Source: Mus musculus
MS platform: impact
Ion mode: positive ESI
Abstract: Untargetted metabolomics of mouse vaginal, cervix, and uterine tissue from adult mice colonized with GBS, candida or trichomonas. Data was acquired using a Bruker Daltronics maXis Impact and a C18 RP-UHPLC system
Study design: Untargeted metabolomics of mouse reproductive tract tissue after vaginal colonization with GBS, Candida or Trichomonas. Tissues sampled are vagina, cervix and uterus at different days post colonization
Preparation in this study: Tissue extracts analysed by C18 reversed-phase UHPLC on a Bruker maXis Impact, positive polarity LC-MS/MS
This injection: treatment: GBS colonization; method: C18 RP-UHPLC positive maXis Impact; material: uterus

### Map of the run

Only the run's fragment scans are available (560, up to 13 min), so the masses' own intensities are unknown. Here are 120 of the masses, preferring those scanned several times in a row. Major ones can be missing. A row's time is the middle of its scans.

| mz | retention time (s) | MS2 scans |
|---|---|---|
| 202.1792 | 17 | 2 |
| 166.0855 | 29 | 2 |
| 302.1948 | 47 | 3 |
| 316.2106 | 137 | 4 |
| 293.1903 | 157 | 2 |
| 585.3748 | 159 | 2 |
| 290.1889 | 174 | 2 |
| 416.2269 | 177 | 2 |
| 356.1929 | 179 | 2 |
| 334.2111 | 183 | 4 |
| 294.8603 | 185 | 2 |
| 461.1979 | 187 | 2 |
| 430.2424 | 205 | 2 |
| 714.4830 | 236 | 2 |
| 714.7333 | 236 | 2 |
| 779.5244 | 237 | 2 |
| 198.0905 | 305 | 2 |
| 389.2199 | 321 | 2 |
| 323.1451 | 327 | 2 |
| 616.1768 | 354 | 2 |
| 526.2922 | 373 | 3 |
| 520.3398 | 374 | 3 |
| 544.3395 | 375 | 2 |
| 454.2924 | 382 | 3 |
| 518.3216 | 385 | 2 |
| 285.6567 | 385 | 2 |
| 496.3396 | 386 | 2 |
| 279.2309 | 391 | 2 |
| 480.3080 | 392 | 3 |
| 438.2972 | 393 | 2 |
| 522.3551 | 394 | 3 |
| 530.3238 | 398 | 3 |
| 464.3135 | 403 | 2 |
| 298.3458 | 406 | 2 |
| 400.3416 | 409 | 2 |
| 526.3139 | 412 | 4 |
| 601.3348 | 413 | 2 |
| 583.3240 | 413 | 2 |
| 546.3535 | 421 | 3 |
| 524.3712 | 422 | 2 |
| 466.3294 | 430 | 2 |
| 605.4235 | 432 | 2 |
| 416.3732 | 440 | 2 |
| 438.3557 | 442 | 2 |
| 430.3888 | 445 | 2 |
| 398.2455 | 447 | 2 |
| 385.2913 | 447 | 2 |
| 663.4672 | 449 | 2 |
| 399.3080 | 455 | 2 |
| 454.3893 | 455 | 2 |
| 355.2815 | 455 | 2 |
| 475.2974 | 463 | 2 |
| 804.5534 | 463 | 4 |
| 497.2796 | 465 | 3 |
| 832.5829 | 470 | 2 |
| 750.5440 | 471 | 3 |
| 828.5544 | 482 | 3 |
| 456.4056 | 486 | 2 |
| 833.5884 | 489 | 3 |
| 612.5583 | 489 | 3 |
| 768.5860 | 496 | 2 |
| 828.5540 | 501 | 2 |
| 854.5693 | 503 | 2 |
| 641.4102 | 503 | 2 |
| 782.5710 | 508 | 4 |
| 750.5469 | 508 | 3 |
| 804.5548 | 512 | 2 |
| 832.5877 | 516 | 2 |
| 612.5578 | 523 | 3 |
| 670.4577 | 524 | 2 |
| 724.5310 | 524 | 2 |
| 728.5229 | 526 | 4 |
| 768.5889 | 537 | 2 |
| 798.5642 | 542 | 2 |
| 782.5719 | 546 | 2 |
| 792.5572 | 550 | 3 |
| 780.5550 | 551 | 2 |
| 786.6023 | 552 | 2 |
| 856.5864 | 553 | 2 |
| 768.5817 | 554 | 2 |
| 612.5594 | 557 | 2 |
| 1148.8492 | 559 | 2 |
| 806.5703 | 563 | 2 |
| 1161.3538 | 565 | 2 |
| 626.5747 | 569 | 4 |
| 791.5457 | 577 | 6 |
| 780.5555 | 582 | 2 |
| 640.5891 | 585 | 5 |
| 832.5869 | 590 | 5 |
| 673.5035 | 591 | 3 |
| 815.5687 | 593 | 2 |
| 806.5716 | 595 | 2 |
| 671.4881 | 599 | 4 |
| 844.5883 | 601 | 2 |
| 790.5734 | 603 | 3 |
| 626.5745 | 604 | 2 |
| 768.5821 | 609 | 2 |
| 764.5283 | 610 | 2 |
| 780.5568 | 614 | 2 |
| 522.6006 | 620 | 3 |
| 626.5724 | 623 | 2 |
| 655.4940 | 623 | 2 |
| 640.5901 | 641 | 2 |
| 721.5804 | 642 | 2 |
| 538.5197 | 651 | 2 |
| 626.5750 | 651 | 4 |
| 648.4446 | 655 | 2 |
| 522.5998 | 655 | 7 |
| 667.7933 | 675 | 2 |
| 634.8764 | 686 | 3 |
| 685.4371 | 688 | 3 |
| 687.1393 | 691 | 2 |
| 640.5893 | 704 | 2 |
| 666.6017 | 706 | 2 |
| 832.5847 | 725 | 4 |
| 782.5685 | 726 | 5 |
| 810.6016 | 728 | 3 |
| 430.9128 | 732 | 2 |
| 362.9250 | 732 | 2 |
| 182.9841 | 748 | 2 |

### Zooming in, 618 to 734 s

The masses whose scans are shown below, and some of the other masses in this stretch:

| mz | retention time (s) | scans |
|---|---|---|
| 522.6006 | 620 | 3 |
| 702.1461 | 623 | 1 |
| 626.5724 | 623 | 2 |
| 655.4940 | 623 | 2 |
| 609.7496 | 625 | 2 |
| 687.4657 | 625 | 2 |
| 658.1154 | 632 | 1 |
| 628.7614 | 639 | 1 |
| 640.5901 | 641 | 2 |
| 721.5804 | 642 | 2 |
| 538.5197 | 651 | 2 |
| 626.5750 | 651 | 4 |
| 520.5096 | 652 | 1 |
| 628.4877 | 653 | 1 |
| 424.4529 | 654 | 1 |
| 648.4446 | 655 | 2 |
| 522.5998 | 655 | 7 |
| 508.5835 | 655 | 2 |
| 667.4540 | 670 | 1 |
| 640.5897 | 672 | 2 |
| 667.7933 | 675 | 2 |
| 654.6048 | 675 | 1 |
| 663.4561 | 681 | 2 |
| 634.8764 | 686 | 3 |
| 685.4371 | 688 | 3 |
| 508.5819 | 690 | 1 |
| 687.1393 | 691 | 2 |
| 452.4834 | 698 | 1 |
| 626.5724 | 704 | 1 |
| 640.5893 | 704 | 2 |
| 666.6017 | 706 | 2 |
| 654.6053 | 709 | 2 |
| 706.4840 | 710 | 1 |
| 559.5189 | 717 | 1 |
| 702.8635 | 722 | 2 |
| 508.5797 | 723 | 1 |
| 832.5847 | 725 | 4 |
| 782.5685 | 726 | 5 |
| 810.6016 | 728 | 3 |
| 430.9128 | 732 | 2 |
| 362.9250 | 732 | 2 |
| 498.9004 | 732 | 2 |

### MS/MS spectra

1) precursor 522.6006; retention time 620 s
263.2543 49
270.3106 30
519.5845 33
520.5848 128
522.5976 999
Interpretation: Likely inorganic or metal-containing ion. A better scan would help confirm this.

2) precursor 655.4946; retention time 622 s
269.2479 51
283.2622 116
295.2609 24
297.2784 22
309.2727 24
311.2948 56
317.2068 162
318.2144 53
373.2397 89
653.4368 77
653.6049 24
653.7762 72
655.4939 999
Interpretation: Best ion formula, uncertain: C39H68NaO6+.
Annotated peaks: 655.4939 = precursor; 317.2068 = C18H30NaO3+; 311.2948 = C20H39O2+; 297.2784 = C19H37O2+; 295.2609 = C17H36NaO2+; 283.2622 = C18H35O2+; 269.2479 = C17H33O2+

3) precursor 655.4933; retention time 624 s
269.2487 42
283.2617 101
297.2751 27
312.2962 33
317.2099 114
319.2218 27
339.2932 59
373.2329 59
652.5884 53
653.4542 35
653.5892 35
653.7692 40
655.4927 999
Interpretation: Best ion formula, uncertain: C39H68NaO6+.
Annotated peaks: 655.4927 = precursor; 373.2329 = C21H34NaO4+; 283.2617 = C18H35O2+; 269.2487 = C17H33O2+

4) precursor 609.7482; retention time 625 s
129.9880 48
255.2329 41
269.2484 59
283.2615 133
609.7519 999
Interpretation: Likely inorganic or metal-containing ion. A better scan would help confirm this.

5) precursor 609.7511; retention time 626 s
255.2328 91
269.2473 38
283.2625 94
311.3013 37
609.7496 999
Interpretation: Likely inorganic or metal-containing ion. A better scan would help confirm this.

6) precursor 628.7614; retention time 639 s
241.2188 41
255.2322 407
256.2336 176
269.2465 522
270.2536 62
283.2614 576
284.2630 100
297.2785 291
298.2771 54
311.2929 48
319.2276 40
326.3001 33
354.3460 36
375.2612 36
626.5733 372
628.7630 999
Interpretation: Likely inorganic or metal-containing ion. A better scan would help confirm this.

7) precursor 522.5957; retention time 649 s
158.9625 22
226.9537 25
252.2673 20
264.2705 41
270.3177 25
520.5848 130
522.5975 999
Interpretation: Ion formula C36H76N+; adduct and structure open. A better scan would help confirm this.

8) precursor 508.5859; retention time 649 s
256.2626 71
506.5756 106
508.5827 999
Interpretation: Likely inorganic or metal-containing ion. A better scan would help confirm this.

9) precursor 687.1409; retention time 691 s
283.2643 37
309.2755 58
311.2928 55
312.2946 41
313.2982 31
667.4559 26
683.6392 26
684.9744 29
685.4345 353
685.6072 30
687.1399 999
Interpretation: Likely inorganic or metal-containing ion. A better scan would help confirm this.

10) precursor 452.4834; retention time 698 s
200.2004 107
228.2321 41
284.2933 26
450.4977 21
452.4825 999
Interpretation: Ion C30H62NO+, likely [M+H]+ of C30H61NO; structure open. Class: Fatty Acyls.
Annotated peaks: 452.4825 = precursor; 284.2933 = C18H38NO+; 228.2321 = C14H30NO+; 200.2004 = C12H26NO+
Structure candidates for C30H61NO [M+H]+, most likely first: N-octadecyldodecanamide, CCCCCCCCCCCCCCCCCCNC(=O)CCCCCCCCCCC (0.45); 2-decyl-3-methylnonadecanamide, CCCCCCCCCCCCCCCCC(C)C(CCCCCCCCCC)C(N)=O (0.04); N-hexadecyltetradecanamide, CCCCCCCCCCCCCCCCNC(=O)CCCCCCCCCCCCC (0.04); not listed (0.47)

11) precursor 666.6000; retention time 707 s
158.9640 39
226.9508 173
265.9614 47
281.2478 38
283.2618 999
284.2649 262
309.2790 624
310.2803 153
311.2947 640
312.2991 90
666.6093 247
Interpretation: Ion C41H80NO5+, likely [M]+ of C41H80NO5; structure open.
Annotated peaks: 666.6093 = precursor; 311.2947 = C20H39O2+; 309.2790 = C20H37O2+; 283.2618 = C18H35O2+
Structure candidates for C41H80NO5 [M]+, most likely first: CCCCCCCCC=CCCCCCCCC(=O)OCC[N+](C)(CCO)CCOC(=O)CCCCCCCCCCCCCCC (in silico) (0.20); not listed (0.80)

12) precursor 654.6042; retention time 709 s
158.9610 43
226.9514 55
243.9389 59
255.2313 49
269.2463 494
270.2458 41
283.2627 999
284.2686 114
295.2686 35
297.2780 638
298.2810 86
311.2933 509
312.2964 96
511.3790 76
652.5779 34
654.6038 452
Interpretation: Best ion formula, uncertain: C40H80NO5+.
Annotated peaks: 654.6038 = precursor; 311.2933 = C20H39O2+; 297.2780 = C19H37O2+; 283.2627 = C18H35O2+; 269.2463 = C17H33O2+; 255.2313 = C16H31O2+

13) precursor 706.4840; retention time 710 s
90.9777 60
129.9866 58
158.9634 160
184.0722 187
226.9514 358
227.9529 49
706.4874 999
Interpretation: Lipid: PC O-32:7 (C40H68NO7P, [M+H]+).

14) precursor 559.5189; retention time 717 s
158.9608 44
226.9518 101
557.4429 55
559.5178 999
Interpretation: Likely inorganic or metal-containing ion. A better scan would help confirm this.

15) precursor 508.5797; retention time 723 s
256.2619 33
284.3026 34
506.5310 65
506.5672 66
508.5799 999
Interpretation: Best ion formula, uncertain: C35H74N+. A better scan would help confirm this.

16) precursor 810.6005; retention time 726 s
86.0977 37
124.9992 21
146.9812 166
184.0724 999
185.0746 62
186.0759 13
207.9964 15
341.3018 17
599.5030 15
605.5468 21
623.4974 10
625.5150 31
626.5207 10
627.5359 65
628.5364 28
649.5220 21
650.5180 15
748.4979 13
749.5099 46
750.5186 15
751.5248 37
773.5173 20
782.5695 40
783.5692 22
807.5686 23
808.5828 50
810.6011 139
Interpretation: Ion C46H85NO8P+, likely [M+H]+ of C46H84NO8P; structure open.
Annotated peaks: 810.6011 = precursor; 627.5359 = C41H71O4+

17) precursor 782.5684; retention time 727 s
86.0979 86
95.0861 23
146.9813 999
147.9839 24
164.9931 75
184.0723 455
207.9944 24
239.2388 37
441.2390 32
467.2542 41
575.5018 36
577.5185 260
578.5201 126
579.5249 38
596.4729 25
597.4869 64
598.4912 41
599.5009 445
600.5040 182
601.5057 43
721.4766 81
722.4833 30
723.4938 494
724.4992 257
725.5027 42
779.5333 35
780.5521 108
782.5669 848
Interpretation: Probably PC 34:1, C42H82NO8P, as [M+Na]+.
Annotated peaks: 782.5669 = precursor; 723.4938 = C39H73NaO8P+; 598.4912 = C33H70NNaO4P+; 467.2542 = C23H41NaO6P+; 164.9931 = C2H7NaO5P+; 146.9813 = C2H5NaO4P+

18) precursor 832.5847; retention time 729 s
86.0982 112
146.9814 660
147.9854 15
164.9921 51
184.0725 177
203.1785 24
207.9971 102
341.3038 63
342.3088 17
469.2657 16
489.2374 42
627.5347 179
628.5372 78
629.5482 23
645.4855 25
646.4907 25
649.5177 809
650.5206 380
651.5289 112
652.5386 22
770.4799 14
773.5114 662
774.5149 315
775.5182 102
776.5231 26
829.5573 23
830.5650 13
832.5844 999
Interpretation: Appears at about the same time as scan 16, and the two masses fit one molecule, C46H84NO8P, as [M+H]+ there and [M+Na]+ here. So this ion is probably C46H84NNaO8P+.
Annotated peaks: 832.5844 = precursor; 773.5114 = C43H75NaO8P+; 489.2374 = C25H39NaO6P+; 341.3038 = C21H41O3+; 207.9971 = C3H8NNaO6P+; 164.9921 = C2H7NaO5P+; 146.9814 = C2H5NaO4P+

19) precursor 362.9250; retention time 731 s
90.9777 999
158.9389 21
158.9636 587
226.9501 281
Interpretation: Likely salt cluster ion.

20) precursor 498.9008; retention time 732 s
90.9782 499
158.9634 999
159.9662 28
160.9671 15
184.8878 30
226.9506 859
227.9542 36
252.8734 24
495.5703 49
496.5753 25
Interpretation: Likely salt cluster ion.

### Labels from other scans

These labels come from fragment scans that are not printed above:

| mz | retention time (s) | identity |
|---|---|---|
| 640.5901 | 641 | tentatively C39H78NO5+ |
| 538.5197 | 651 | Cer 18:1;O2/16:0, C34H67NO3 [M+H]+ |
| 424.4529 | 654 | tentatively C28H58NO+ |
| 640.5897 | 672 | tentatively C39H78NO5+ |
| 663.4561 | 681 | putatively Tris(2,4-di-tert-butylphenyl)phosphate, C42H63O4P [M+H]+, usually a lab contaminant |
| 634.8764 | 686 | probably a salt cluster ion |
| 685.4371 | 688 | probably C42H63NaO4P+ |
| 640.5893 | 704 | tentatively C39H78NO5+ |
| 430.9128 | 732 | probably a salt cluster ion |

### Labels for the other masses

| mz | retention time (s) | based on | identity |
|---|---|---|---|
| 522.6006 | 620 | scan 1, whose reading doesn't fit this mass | no label |
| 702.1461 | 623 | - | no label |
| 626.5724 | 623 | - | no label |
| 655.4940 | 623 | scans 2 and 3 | tentatively C39H68NaO6+ |
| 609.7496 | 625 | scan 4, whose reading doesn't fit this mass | no label |
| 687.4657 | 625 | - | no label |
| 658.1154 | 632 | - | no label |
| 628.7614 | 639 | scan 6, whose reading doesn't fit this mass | no label |
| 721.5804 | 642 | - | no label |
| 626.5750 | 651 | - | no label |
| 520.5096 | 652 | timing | probably [M+H-H2O]+ of the molecule that gives 538.5197 (Cer 18:1;O2/16:0) |
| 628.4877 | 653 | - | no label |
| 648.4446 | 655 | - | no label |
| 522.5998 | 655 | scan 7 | probably C36H76N+ |
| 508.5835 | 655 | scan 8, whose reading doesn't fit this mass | no label |
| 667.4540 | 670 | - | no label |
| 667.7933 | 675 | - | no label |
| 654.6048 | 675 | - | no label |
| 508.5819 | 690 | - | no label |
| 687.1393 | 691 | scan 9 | probably an inorganic or metal-containing ion |
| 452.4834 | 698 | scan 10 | probably C30H61NO [M+H]+ |
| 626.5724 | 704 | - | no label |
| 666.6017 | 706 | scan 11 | probably C41H80NO5 [M]+ |
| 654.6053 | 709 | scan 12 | tentatively C40H80NO5+ |
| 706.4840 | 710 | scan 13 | PC O-32:7, C40H68NO7P [M+H]+ |
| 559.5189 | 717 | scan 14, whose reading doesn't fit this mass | no label |
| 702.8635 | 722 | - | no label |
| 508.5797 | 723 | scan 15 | tentatively C35H74N+ |
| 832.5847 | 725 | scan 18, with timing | probably [M+Na]+ of the molecule that gives 810.6016 (C46H84NO8P) |
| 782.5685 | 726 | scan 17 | likely PC 34:1, C42H82NO8P [M+Na]+ |
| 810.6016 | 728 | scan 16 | probably C46H84NO8P [M+H]+ |
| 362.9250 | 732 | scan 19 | probably a salt cluster ion |
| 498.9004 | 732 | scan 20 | probably a salt cluster ion |

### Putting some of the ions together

- At 651 s, 2 masses probably come from one molecule, Cer 18:1;O2/16:0 (C34H67NO3): 538.5197 [M+H]+ and 520.5096 [M+H-H2O]+.
- At 728 s, 2 masses probably come from one molecule, C46H84NO8P: 810.6016 [M+H]+ and 832.5847 [M+Na]+.